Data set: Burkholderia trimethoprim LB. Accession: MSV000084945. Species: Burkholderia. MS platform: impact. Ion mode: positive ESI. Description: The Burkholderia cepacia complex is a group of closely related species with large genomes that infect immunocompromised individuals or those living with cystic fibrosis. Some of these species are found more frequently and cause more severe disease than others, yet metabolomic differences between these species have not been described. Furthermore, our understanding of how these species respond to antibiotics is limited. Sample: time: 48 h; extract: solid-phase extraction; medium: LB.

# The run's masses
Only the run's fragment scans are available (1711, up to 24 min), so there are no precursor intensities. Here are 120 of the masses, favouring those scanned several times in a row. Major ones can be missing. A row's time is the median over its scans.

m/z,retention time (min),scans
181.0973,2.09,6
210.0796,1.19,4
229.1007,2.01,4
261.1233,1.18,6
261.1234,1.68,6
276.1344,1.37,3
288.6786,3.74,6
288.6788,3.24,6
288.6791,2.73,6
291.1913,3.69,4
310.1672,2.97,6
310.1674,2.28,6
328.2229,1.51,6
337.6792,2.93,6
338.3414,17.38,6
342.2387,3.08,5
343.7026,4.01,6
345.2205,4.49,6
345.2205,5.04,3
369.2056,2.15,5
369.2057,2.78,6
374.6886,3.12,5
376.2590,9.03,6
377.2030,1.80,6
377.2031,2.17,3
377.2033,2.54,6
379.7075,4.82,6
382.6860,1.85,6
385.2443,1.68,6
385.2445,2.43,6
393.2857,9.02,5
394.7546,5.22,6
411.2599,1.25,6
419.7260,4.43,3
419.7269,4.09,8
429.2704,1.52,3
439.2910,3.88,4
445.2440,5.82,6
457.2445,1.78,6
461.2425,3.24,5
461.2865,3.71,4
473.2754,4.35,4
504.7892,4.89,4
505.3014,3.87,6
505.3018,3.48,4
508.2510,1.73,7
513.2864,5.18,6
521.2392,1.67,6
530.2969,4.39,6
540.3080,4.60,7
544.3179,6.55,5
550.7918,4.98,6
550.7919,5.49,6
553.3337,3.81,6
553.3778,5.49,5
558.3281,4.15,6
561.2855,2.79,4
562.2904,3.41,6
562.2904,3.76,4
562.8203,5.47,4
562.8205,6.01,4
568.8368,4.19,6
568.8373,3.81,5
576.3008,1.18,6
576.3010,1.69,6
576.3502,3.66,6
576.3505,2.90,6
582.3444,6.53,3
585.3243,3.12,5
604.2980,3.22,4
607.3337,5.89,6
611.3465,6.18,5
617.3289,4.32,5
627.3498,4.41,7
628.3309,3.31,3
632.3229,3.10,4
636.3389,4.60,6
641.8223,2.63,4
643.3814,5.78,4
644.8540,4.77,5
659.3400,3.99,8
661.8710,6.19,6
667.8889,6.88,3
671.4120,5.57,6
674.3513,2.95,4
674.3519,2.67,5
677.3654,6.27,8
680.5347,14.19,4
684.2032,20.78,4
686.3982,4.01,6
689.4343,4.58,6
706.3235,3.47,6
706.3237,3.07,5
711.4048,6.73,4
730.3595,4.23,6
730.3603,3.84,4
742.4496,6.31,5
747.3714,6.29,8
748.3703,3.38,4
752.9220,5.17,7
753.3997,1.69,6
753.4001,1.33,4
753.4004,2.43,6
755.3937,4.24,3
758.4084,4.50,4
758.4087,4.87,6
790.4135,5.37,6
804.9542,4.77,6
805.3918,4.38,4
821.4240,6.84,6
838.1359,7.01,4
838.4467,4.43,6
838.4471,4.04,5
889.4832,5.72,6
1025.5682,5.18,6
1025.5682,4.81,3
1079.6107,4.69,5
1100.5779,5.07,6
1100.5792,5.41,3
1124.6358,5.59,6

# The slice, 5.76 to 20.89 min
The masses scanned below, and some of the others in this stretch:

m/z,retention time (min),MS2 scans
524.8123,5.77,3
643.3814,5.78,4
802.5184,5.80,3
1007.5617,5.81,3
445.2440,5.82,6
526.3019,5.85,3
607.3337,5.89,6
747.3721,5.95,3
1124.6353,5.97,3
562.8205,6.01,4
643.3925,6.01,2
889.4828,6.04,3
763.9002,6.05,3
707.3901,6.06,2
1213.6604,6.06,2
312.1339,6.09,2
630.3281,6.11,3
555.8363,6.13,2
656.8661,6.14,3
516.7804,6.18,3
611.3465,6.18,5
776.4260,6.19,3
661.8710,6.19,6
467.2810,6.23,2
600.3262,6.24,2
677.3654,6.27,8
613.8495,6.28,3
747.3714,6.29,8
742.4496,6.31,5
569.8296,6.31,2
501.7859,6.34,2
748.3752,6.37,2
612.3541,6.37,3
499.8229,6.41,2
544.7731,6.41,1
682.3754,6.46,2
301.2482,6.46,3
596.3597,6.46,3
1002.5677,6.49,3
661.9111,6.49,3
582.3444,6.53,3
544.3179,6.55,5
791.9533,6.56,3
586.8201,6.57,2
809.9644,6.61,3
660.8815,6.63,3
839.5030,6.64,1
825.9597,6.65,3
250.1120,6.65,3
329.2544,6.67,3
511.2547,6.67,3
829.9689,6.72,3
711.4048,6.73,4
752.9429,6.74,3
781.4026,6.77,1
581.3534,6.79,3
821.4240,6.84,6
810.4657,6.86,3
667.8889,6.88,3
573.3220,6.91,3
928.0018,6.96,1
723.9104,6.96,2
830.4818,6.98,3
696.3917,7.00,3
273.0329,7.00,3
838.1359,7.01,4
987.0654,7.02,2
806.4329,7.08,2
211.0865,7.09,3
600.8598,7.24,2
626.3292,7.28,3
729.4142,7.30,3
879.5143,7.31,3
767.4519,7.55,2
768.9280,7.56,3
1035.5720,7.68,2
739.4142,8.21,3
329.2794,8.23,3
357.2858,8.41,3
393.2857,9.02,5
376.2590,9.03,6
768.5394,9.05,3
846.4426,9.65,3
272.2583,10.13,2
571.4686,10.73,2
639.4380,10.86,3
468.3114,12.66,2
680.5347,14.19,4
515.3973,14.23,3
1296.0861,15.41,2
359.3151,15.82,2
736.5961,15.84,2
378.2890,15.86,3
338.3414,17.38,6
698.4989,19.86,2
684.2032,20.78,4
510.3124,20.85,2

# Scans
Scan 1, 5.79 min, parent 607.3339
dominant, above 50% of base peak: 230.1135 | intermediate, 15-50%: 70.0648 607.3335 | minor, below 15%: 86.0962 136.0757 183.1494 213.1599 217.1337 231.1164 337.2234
Small ions: 136.0757 C8H10NO+, 86.0962 C5H12N+, 70.0648 C4H8N+. Often a marker: 70.0648 (proline immonium); isomers are possible. Tentative formulas, best first: C30H47N4O9+, score 0.25. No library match.

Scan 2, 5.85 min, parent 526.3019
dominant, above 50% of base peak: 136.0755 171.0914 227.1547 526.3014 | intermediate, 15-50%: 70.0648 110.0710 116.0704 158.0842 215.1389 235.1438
Best ion formula, uncertain: C28H40N5O5+. Another ion of the same compound would help confirm this. (p = 0.51)

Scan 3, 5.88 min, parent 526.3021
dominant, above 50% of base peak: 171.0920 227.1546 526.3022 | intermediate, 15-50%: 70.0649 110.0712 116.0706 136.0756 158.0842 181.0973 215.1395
Small ions: 171.0920 C11H11N2+, 136.0756 C8H10NO+, 116.0706 C5H10NO2+, 110.0712 C5H8N3+, 70.0649 C4H8N+. Often a marker: 136.0756 (tyrosine immonium), 110.0712 (histidine immonium), 70.0649 (proline immonium); isomers are possible. Tentative formulas, best first: C28H40N5O5+, score 0.12. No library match.

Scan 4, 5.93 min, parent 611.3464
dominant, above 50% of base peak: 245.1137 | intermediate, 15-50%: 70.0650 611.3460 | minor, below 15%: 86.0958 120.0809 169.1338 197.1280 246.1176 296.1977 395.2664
Small ions: 169.1338 C9H17N2O+, 86.0958 C5H12N+, 70.0650 C4H8N+. Often a marker: 70.0650 (proline immonium); isomers are possible. No formula scored well. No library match.

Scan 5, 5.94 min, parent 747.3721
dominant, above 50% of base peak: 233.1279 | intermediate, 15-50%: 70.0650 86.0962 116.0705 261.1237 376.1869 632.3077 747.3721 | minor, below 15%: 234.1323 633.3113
Assigned ions: 632.3077 C34H42N5O7+, 376.1869 C19H26N3O5+, 261.1237 C14H17N2O3+, 233.1279 C13H17N2O2+, 86.0962 C5H12N+, 70.0650 C4H8N+. C39H51N6O9+; most likely C39H50N6O9 as [M+H]+. No structure assigned. (p = 0.99). Likely class: Polypeptides.
Ranked candidates for C39H50N6O9 [M+H]+:
  CC(C)CC(NC(=O)C(Cc1ccccc1)NC(=O)C1CCC(=O)N1)C(=O)N1CCCC1C(=O)NC(Cc1ccc(O)cc1)C(=O)N1CCCC1C(=O)O (in silico), p=0.16
  not listed, p=0.84

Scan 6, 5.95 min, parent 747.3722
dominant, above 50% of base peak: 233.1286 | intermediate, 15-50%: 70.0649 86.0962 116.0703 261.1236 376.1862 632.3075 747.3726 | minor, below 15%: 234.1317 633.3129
C39H51N6O9+; most likely C39H50N6O9 as [M+H]+. No structure assigned. (p = 0.98). Likely class: Polypeptides.
Ranked candidates for C39H50N6O9 [M+H]+:
  CC(C)CC(NC(=O)C(Cc1ccccc1)NC(=O)C1CCC(=O)N1)C(=O)N1CCCC1C(=O)NC(Cc1ccc(O)cc1)C(=O)N1CCCC1C(=O)O (in silico), p=0.16
  not listed, p=0.84

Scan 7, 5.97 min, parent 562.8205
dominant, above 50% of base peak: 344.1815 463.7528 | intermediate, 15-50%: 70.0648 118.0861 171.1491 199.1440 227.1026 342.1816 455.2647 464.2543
Small ions: 171.1491 C9H19N2O+, 118.0861 C5H12NO2+, 70.0648 C4H8N+. Often a marker: 70.0648 (proline immonium); isomers are possible. No formula scored well. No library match.

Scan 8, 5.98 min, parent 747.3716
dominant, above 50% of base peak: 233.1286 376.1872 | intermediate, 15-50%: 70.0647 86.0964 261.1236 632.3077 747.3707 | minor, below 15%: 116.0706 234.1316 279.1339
C39H51N6O9+; most likely C39H50N6O9 as [M+H]+. No structure assigned. (p = 0.99). Likely class: Polypeptides.
Ranked candidates for C39H50N6O9 [M+H]+:
  CC(C)CC(NC(=O)C(Cc1ccccc1)NC(=O)C1CCC(=O)N1)C(=O)N1CCCC1C(=O)NC(Cc1ccc(O)cc1)C(=O)N1CCCC1C(=O)O (in silico), p=0.16
  not listed, p=0.84

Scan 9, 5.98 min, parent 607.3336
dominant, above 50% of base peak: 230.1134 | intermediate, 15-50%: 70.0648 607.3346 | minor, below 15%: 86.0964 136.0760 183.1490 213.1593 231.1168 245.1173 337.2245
Small ions: 136.0760 C8H10NO+, 86.0964 C5H12N+, 70.0648 C4H8N+. Often a marker: 70.0648 (proline immonium); isomers are possible. Tentative formulas, best first: C30H47N4O9+, score 0.14. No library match.

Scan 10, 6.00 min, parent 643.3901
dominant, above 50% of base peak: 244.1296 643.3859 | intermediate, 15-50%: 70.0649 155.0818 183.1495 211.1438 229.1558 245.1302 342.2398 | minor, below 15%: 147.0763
Small ions: 155.0818 C7H11N2O2+, 147.0763 C5H11N2O3+, 70.0649 C4H8N+. Often a marker: 70.0649 (proline immonium); isomers are possible. No formula scored well. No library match.

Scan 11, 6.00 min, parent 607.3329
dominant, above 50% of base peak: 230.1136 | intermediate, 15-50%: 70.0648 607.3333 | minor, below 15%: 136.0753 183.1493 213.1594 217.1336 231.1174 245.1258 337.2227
Small ions: 136.0753 C8H10NO+, 70.0648 C4H8N+. Often a marker: 70.0648 (proline immonium); isomers are possible. Tentative formulas, best first: C30H47N4O9+, score 0.09. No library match.

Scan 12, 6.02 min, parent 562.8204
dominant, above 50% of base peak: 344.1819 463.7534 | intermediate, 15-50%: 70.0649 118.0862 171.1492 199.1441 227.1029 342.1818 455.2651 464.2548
Small ions: 171.1492 C9H19N2O+, 118.0862 C5H12NO2+, 70.0649 C4H8N+. Often a marker: 70.0649 (proline immonium); isomers are possible. No formula scored well. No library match.

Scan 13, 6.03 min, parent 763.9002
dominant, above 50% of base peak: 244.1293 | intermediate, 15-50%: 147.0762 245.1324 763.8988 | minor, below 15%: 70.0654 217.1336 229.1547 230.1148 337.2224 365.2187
Small ions: 147.0762 C5H11N2O3+, 70.0654 C4H8N+. No formula scored well. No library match.

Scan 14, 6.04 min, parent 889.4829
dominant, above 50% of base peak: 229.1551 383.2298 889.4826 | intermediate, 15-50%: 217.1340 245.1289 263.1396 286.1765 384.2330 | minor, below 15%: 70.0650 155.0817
Fragments: 263.1396 C14H19N2O3+, 245.1289 C14H17N2O2+, 229.1551 C11H21N2O3+, 217.1340 C13H17N2O+. [M+H]+ of C46H64N8O10; a weak lead is CCC(C)C(NC(=O)C1CCCN1C(=O)CNC(=O)C1CCCN1C(=O)C(Cc1ccccc1)NC(=O)C1CCCN1C(=O)C(Cc1ccc(O)cc1)NC(=O)C(N)C(C)C)C(=O)O or something close to it. (p = 0.51). Likely class: Carboxylic acids and derivatives.
Ranked candidates for C46H64N8O10 [M+H]+:
  CCC(C)C(NC(=O)C1CCCN1C(=O)CNC(=O)C1CCCN1C(=O)C(Cc1ccccc1)NC(=O)C1CCCN1C(=O)C(Cc1ccc(O)cc1)NC(=O)C(N)C(C)C)C(=O)O, p=0.38
  not listed, p=0.62

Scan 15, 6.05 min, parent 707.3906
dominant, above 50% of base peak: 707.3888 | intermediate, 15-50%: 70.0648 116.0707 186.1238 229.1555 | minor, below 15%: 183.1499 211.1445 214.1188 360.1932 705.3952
Small ions: 116.0707 C5H10NO2+, 70.0648 C4H8N+. Often a marker: 70.0648 (proline immonium); isomers are possible. No formula scored well. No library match.

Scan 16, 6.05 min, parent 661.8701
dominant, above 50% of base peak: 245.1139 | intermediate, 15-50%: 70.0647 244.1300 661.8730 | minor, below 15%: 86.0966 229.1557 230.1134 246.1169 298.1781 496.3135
Small ions: 86.0966 C5H12N+, 70.0647 C4H8N+. Often a marker: 70.0647 (proline immonium); isomers are possible. No formula scored well. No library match.

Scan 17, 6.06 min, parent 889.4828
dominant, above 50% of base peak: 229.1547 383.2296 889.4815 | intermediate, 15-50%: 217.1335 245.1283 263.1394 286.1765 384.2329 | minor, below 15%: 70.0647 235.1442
[M+H]+ of C46H64N8O10; a weak lead is CCC(C)C(NC(=O)C1CCCN1C(=O)CNC(=O)C1CCCN1C(=O)C(Cc1ccccc1)NC(=O)C1CCCN1C(=O)C(Cc1ccc(O)cc1)NC(=O)C(N)C(C)C)C(=O)O or something close to it. (p = 0.51). Likely class: Carboxylic acids and derivatives.
Ranked candidates for C46H64N8O10 [M+H]+:
  CCC(C)C(NC(=O)C1CCCN1C(=O)CNC(=O)C1CCCN1C(=O)C(Cc1ccccc1)NC(=O)C1CCCN1C(=O)C(Cc1ccc(O)cc1)NC(=O)C(N)C(C)C)C(=O)O, p=0.38
  not listed, p=0.62

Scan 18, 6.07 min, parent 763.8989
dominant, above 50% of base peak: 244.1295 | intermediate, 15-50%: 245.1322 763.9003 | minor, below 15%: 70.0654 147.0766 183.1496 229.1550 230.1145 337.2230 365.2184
Small ions: 147.0766 C5H11N2O3+, 70.0654 C4H8N+. No formula scored well. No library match.

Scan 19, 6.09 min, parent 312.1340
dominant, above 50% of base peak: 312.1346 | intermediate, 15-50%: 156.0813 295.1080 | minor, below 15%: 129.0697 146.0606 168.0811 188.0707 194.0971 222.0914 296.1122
Composition C17H18N3O3+; not identified further. (p = 0.99)

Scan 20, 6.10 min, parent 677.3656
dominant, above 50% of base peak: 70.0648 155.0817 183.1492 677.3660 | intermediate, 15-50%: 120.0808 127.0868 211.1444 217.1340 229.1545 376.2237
C36H49N6O7+; most likely C36H48N6O7 as [M+H]+. No structure assigned. (p = 0.92). Likely class: Polypeptides.
Ranked candidates for C36H48N6O7 [M+H]+:
  CC(C)CC(NC(=O)C1CCCN1C(=O)C(Cc1ccccc1)NC(=O)C1CCCN1C(=O)CN)C(=O)NC(Cc1ccccc1)C(=O)O (in silico), p=0.11
  CCC(C)C(NC(=O)C1CCCN1C(=O)C(Cc1ccccc1)NC(=O)C1CCCN1C(=O)CN)C(=O)NC(Cc1ccccc1)C(=O)O (in silico), p=0.05
  not listed, p=0.84

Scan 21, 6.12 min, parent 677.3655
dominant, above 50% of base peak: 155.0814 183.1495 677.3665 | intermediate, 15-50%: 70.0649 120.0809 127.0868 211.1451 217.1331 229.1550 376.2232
Fragments: 155.0814 C7H11N2O2+, 127.0868 C6H11N2O+, 70.0649 C4H8N+. C36H49N6O7+; most likely C36H48N6O7 as [M+H]+. No structure assigned. (p = 0.92). Likely class: Polypeptides.
Ranked candidates for C36H48N6O7 [M+H]+:
  CC(C)CC(NC(=O)C1CCCN1C(=O)C(Cc1ccccc1)NC(=O)C1CCCN1C(=O)CN)C(=O)NC(Cc1ccccc1)C(=O)O (in silico), p=0.11
  CCC(C)C(NC(=O)C1CCCN1C(=O)C(Cc1ccccc1)NC(=O)C1CCCN1C(=O)CN)C(=O)NC(Cc1ccccc1)C(=O)O (in silico), p=0.05
  not listed, p=0.84

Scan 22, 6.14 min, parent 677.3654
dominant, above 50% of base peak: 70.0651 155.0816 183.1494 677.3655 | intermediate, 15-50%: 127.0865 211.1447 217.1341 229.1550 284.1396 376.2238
Fragment formulas: 155.0816 C7H11N2O2+, 127.0865 C6H11N2O+, 70.0651 C4H8N+. C36H49N6O7+; most likely C36H48N6O7 as [M+H]+. No structure assigned. (p = 0.92). Likely class: Polypeptides.
Ranked candidates for C36H48N6O7 [M+H]+:
  CC(C)CC(NC(=O)C1CCCN1C(=O)C(Cc1ccccc1)NC(=O)C1CCCN1C(=O)CN)C(=O)NC(Cc1ccccc1)C(=O)O (in silico), p=0.11
  CCC(C)C(NC(=O)C1CCCN1C(=O)C(Cc1ccccc1)NC(=O)C1CCCN1C(=O)CN)C(=O)NC(Cc1ccccc1)C(=O)O (in silico), p=0.05
  not listed, p=0.84

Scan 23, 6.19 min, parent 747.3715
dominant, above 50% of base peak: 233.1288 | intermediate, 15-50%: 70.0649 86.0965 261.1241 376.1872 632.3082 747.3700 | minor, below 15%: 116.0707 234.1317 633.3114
C39H51N6O9+; most likely C39H50N6O9 as [M+H]+. No structure assigned. (p = 0.98). Likely class: Polypeptides.
Ranked candidates for C39H50N6O9 [M+H]+:
  CC(C)CC(NC(=O)C(Cc1ccccc1)NC(=O)C1CCC(=O)N1)C(=O)N1CCCC1C(=O)NC(Cc1ccc(O)cc1)C(=O)N1CCCC1C(=O)O (in silico), p=0.16
  not listed, p=0.84

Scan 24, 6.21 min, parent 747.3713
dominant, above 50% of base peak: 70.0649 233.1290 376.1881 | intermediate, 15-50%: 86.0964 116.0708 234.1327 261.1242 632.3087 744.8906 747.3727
C39H51N6O9+; most likely C39H50N6O9 as [M+H]+. No structure assigned. (p = 0.97). Likely class: Polypeptides.
Ranked candidates for C39H50N6O9 [M+H]+:
  CC(C)CC(NC(=O)C(Cc1ccccc1)NC(=O)C1CCC(=O)N1)C(=O)N1CCCC1C(=O)NC(Cc1ccc(O)cc1)C(=O)N1CCCC1C(=O)O (in silico), p=0.16
  not listed, p=0.84

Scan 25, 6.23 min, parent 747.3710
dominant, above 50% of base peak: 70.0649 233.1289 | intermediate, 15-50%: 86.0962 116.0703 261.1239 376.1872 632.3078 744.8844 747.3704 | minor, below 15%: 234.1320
C39H51N6O9+; most likely C39H50N6O9 as [M+H]+. No structure assigned. (p = 0.96). Likely class: Polypeptides.
Ranked candidates for C39H50N6O9 [M+H]+:
  CC(C)CC(NC(=O)C(Cc1ccccc1)NC(=O)C1CCC(=O)N1)C(=O)N1CCCC1C(=O)NC(Cc1ccc(O)cc1)C(=O)N1CCCC1C(=O)O (in silico), p=0.16
  not listed, p=0.84

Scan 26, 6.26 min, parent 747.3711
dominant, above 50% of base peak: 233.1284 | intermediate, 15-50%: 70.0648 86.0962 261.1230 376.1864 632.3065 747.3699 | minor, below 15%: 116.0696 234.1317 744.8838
C39H51N6O9+; most likely C39H50N6O9 as [M+H]+. No structure assigned. (p = 0.98). Likely class: Polypeptides.
Ranked candidates for C39H50N6O9 [M+H]+:
  CC(C)CC(NC(=O)C(Cc1ccccc1)NC(=O)C1CCC(=O)N1)C(=O)N1CCCC1C(=O)NC(Cc1ccc(O)cc1)C(=O)N1CCCC1C(=O)O (in silico), p=0.16
  not listed, p=0.84

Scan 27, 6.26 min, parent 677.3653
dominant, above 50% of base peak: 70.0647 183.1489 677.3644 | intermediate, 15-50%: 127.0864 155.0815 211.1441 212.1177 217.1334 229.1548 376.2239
Fragments: 229.1548 C11H21N2O3+, 212.1177 C13H14N3+, 211.1441 C11H19N2O2+, 155.0815 C7H11N2O2+, 127.0864 C6H11N2O+, 70.0647 C4H8N+. C36H49N6O7+; most likely C36H48N6O7 as [M+H]+. No structure assigned. (p = 0.92). Likely class: Polypeptides.
Ranked candidates for C36H48N6O7 [M+H]+:
  CC(C)CC(NC(=O)C1CCCN1C(=O)C(Cc1ccccc1)NC(=O)C1CCCN1C(=O)CN)C(=O)NC(Cc1ccccc1)C(=O)O (in silico), p=0.11
  CCC(C)C(NC(=O)C1CCCN1C(=O)C(Cc1ccccc1)NC(=O)C1CCCN1C(=O)CN)C(=O)NC(Cc1ccccc1)C(=O)O (in silico), p=0.05
  not listed, p=0.84

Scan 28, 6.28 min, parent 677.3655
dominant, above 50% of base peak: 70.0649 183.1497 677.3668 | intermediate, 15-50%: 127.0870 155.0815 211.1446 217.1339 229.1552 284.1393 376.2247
Assigned ions: 229.1552 C11H21N2O3+, 217.1339 C13H17N2O+, 211.1446 C11H19N2O2+, 155.0815 C7H11N2O2+, 127.0870 C6H11N2O+, 70.0649 C4H8N+. C36H49N6O7+; most likely C36H48N6O7 as [M+H]+. No structure assigned. (p = 0.92). Likely class: Polypeptides.
Ranked candidates for C36H48N6O7 [M+H]+:
  CC(C)CC(NC(=O)C1CCCN1C(=O)C(Cc1ccccc1)NC(=O)C1CCCN1C(=O)CN)C(=O)NC(Cc1ccccc1)C(=O)O (in silico), p=0.11
  CCC(C)C(NC(=O)C1CCCN1C(=O)C(Cc1ccccc1)NC(=O)C1CCCN1C(=O)CN)C(=O)NC(Cc1ccccc1)C(=O)O (in silico), p=0.05
  not listed, p=0.84

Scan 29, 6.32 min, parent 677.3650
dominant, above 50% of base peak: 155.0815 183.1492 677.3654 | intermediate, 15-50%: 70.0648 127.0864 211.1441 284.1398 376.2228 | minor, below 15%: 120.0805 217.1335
Fragments: 376.2228 C20H30N3O4+, 284.1398 C16H18N3O2+, 211.1441 C11H19N2O2+, 155.0815 C7H11N2O2+, 127.0864 C6H11N2O+, 70.0648 C4H8N+. C36H49N6O7+; most likely C36H48N6O7 as [M+H]+. No structure assigned. (p = 0.92). Likely class: Polypeptides.
Ranked candidates for C36H48N6O7 [M+H]+:
  CC(C)CC(NC(=O)C1CCCN1C(=O)C(Cc1ccccc1)NC(=O)C1CCCN1C(=O)CN)C(=O)NC(Cc1ccccc1)C(=O)O (in silico), p=0.11
  CCC(C)C(NC(=O)C1CCCN1C(=O)C(Cc1ccccc1)NC(=O)C1CCCN1C(=O)CN)C(=O)NC(Cc1ccccc1)C(=O)O (in silico), p=0.05
  not listed, p=0.84

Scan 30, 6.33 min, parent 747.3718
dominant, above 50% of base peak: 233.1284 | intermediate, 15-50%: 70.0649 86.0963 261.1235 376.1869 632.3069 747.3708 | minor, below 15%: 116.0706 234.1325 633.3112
C39H51N6O9+; most likely C39H50N6O9 as [M+H]+. No structure assigned. (p = 0.99). Likely class: Polypeptides.
Ranked candidates for C39H50N6O9 [M+H]+:
  CC(C)CC(NC(=O)C(Cc1ccccc1)NC(=O)C1CCC(=O)N1)C(=O)N1CCCC1C(=O)NC(Cc1ccc(O)cc1)C(=O)N1CCCC1C(=O)O (in silico), p=0.16
  not listed, p=0.84

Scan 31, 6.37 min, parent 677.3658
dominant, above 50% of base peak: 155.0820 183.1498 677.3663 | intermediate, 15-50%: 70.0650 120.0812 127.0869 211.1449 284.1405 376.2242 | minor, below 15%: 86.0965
C36H49N6O7+; most likely C36H48N6O7 as [M+H]+. No structure assigned. (p = 0.92). Likely class: Polypeptides.
Ranked candidates for C36H48N6O7 [M+H]+:
  CC(C)CC(NC(=O)C1CCCN1C(=O)C(Cc1ccccc1)NC(=O)C1CCCN1C(=O)CN)C(=O)NC(Cc1ccccc1)C(=O)O (in silico), p=0.11
  CCC(C)C(NC(=O)C1CCCN1C(=O)C(Cc1ccccc1)NC(=O)C1CCCN1C(=O)CN)C(=O)NC(Cc1ccccc1)C(=O)O (in silico), p=0.05
  not listed, p=0.84

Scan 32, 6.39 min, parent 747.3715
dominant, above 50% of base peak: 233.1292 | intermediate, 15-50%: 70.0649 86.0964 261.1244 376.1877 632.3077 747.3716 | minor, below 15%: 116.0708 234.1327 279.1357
C39H51N6O9+; most likely C39H50N6O9 as [M+H]+. No structure assigned. (p = 0.99). Likely class: Polypeptides.
Ranked candidates for C39H50N6O9 [M+H]+:
  CC(C)CC(NC(=O)C(Cc1ccccc1)NC(=O)C1CCC(=O)N1)C(=O)N1CCCC1C(=O)NC(Cc1ccc(O)cc1)C(=O)N1CCCC1C(=O)O (in silico), p=0.16
  not listed, p=0.84

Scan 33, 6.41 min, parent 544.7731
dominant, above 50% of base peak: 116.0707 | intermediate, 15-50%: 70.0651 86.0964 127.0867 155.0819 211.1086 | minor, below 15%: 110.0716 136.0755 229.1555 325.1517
Small ions: 155.0819 C7H11N2O2+, 127.0867 C6H11N2O+, 116.0707 C5H10NO2+, 86.0964 C5H12N+, 70.0651 C4H8N+. Often a marker: 86.0964 (leucine or isoleucine immonium), 70.0651 (proline immonium); isomers are possible. No formula scored well. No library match.

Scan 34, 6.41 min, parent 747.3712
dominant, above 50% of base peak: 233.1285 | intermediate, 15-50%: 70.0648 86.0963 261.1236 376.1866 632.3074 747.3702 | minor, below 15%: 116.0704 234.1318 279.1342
C39H51N6O9+; most likely C39H50N6O9 as [M+H]+. No structure assigned. (p = 0.99). Likely class: Polypeptides.
Ranked candidates for C39H50N6O9 [M+H]+:
  CC(C)CC(NC(=O)C(Cc1ccccc1)NC(=O)C1CCC(=O)N1)C(=O)N1CCCC1C(=O)NC(Cc1ccc(O)cc1)C(=O)N1CCCC1C(=O)O (in silico), p=0.16
  not listed, p=0.84

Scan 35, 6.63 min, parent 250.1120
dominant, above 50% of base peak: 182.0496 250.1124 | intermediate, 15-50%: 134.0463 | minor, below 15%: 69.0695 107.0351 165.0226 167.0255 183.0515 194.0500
C11H16N5S+; most likely C11H15N5S as [M+H]+. No structure assigned. (p = 0.98). Likely class: Imidazopyrimidines.
Ranked candidates for C11H15N5S [M+H]+:
  N-(3-methylbut-2-enyl)-2-methylsulfanyl-7H-purin-6-amine, CSc1nc(NCC=C(C)C)c2[nH]cnc2n1, p=0.34
  not listed, p=0.66

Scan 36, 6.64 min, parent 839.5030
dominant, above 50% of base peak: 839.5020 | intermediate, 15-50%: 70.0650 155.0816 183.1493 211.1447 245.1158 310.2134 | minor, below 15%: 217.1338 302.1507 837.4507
C43H67N8O9+; most likely C43H66N8O9 as [M+H]+. No structure assigned. (p = 0.78)

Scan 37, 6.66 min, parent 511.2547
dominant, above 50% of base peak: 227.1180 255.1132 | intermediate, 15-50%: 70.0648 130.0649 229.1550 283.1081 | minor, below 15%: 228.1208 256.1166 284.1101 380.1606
C27H35N4O6+; most likely C27H34N4O6 as [M+H]+. No structure assigned. (p = 0.97)

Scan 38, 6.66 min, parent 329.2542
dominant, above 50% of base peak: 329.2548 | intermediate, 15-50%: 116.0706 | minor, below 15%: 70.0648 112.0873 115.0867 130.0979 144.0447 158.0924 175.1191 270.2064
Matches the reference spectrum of C10:0 N-Acyl Arginine. Formula C16H32N4O3, ion [M+H]+, structure C(CCCN=C(N)N)(NC(=O)CCCCCCCCC)C(=O)O.

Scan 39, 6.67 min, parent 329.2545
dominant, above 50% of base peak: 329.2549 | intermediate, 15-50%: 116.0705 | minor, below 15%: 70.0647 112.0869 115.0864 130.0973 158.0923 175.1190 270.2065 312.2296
Assigned product ions: 116.0705 C5H10NO2+, 70.0647 C4H8N+. C16H32N4O3, seen as [M+H]+. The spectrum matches C10:0 N-Acyl Arginine, CCCCCCCCCC(=O)NC(CCCN=C(N)N)C(=O)O (MSI level 2). No standard was run, so an isomer is possible.

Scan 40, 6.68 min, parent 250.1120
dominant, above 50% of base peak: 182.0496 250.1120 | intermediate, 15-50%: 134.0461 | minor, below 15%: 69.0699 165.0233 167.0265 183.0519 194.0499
Peaks explained: 182.0496 C6H8N5S+, 134.0461 C5H4N5+. C11H16N5S+; most likely C11H15N5S as [M+H]+. No structure assigned. (p = 0.98). Likely class: Imidazopyrimidines.
Ranked candidates for C11H15N5S [M+H]+:
  N-(3-methylbut-2-enyl)-2-methylsulfanyl-7H-purin-6-amine, CSc1nc(NCC=C(C)C)c2[nH]cnc2n1, p=0.34
  not listed, p=0.66

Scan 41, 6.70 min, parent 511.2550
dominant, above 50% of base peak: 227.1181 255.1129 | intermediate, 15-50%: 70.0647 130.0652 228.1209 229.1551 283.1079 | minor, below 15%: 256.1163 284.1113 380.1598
Peaks explained: 283.1079 C16H15N2O3+, 255.1129 C15H15N2O2+, 227.1181 C14H15N2O+. C27H35N4O6+; most likely C27H34N4O6 as [M+H]+. No structure assigned. (p = 0.97)

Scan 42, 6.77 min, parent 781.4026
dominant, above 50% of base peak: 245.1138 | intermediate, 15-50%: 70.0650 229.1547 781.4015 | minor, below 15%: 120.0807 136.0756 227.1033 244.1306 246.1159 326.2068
Small ions: 136.0756 C8H10NO+, 70.0650 C4H8N+. Often a marker: 70.0650 (proline immonium); isomers are possible. No formula scored well. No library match.

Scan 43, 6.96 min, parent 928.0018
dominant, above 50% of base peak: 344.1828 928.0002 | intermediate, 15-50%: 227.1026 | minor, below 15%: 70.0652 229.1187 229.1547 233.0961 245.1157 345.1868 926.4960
Small ions: 70.0652 C4H8N+. No formula scored well. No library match.

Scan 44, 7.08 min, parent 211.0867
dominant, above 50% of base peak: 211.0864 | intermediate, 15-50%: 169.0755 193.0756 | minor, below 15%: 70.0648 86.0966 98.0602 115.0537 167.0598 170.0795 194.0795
1-acetyl beta carboline, CC(=O)c1nccc2c1[nH]c1ccccc12; C13H10N2O, [M+H]+. No standard was run. (p = 0.94). Likely class: Harmala alkaloids.
Ranked candidates for C13H10N2O [M+H]+:
  1-acetyl beta carboline, CC(=O)c1nccc2c1[nH]c1ccccc12, p=0.94
  not listed, p=0.06

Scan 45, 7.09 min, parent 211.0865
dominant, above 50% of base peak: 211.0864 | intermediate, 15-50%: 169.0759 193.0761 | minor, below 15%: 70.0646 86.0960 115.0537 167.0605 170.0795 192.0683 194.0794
[M+H]+ of C13H10N2O. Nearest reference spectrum 1-acetyl beta carboline, [nH]1c2ccccc2c2ccnc(C(C)=O)c12; the fit is partial, so an isomer is as likely. Belongs to Alkaloids and derivatives / Harmala alkaloids.

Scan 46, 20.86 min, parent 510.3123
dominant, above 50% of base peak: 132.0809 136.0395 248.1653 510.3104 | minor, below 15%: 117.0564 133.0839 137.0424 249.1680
Assigned product ions: 136.0395 C7H6NO2+, 132.0809 C9H10N+. [M+H]+ of C33H39N3O2, probably Cyasorb, CCCCCCCCOc1ccc(-c2nc(-c3ccc(C)cc3C)nc(-c3ccc(C)cc3C)n2)c(O)c1. (p = 0.81). Likely class: Phenol ethers.
Ranked candidates for C33H39N3O2 [M+H]+:
  Cyasorb, CCCCCCCCOc1ccc(-c2nc(-c3ccc(C)cc3C)nc(-c3ccc(C)cc3C)n2)c(O)c1, p=0.81
  CCCCC(CC)COc1ccc(-c2nc(-c3ccc(C)cc3C)nc(-c3ccc(C)cc3C)n2)c(O)c1, p=0.03
  not listed, p=0.16

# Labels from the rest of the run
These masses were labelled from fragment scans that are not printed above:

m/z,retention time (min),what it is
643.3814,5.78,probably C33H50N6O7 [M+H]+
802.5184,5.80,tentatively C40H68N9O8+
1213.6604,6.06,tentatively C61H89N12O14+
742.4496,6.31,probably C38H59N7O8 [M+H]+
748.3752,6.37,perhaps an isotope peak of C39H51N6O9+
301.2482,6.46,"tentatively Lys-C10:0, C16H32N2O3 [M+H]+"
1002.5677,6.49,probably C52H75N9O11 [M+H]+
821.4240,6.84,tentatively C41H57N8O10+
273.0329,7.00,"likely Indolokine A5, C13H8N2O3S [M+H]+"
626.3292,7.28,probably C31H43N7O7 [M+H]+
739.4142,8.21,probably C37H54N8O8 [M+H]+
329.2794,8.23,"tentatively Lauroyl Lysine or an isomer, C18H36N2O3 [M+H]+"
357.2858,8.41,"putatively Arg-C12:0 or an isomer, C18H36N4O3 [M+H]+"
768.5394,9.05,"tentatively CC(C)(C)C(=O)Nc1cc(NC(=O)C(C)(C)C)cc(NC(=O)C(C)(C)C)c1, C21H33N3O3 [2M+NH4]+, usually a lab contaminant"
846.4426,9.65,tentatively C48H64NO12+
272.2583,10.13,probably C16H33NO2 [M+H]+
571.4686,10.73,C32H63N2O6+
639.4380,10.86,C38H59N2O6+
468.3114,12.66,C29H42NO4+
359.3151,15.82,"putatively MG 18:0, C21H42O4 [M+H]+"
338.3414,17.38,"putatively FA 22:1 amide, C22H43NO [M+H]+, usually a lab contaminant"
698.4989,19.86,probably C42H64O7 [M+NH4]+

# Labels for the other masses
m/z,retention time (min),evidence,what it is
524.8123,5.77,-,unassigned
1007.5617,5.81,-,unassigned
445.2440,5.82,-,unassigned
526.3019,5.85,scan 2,tentatively C28H40N5O5+
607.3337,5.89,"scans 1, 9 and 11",unassigned
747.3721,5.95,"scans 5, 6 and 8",probably C39H50N6O9 [M+H]+
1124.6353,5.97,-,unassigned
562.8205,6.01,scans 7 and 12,unassigned
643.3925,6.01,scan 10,unassigned
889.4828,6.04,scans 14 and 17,"tentatively CCC(C)C(NC(=O)C1CCCN1C(=O)CNC(=O)C1CCCN1C(=O)C(Cc1ccccc1)NC(=O)C1CCCN1C(=O)C(Cc1ccc(O)cc1)NC(=O)C(N)C(C)C)C(=O)O or an isomer, C46H64N8O10 [M+H]+"
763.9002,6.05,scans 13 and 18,unassigned
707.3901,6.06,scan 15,unassigned
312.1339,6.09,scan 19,C17H18N3O3+
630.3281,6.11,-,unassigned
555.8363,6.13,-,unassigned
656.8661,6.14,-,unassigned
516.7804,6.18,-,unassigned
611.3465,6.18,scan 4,unassigned
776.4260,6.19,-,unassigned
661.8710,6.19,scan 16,unassigned
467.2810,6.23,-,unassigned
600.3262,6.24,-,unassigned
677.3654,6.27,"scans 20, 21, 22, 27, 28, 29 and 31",probably C36H48N6O7 [M+H]+
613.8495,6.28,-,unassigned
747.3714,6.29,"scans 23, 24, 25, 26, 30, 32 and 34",probably C39H50N6O9 [M+H]+
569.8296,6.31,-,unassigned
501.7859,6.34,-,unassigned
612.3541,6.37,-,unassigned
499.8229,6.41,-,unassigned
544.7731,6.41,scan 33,unassigned
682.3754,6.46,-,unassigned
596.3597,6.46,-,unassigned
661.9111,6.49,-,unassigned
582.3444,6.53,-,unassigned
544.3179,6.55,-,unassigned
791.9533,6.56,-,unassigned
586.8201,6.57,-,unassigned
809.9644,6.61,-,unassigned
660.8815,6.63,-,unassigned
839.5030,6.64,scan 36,probably C43H66N8O9 [M+H]+
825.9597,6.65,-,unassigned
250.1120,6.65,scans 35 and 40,probably C11H15N5S [M+H]+
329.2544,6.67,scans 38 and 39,"putatively C10:0 N-Acyl Arginine, C16H32N4O3 [M+H]+"
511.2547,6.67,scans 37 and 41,probably C27H34N4O6 [M+H]+
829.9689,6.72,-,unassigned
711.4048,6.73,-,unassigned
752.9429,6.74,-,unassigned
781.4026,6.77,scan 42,unassigned
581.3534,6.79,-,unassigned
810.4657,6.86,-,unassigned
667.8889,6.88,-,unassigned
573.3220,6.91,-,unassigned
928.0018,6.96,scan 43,unassigned
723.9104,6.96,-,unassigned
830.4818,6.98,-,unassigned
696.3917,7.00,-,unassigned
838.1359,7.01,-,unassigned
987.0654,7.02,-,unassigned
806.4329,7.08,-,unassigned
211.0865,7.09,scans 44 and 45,"1-acetyl beta carboline, C13H10N2O [M+H]+"
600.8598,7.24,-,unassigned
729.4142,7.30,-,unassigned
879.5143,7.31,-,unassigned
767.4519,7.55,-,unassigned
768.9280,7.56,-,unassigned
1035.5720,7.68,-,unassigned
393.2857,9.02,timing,"probably [M+NH4]+ of the molecule that gives 768.5394 (C21H33N3O3), usually a lab contaminant"
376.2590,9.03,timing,"probably [M+H]+ of the molecule that gives 768.5394 (C21H33N3O3), usually a lab contaminant"
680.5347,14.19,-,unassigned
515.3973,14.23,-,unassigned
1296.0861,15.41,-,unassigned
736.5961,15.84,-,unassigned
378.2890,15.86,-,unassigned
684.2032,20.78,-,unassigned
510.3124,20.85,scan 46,"likely Cyasorb, C33H39N3O2 [M+H]+, usually a lab contaminant"

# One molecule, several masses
- At 9.05 min, 3 masses probably come from one molecule, tentatively CC(C)(C)C(=O)Nc1cc(NC(=O)C(C)(C)C)cc(NC(=O)C(C)(C)C)c1 (C21H33N3O3), usually a lab contaminant: 768.5394 [2M+NH4]+, 376.2590 [M+H]+ and 393.2857 [M+NH4]+.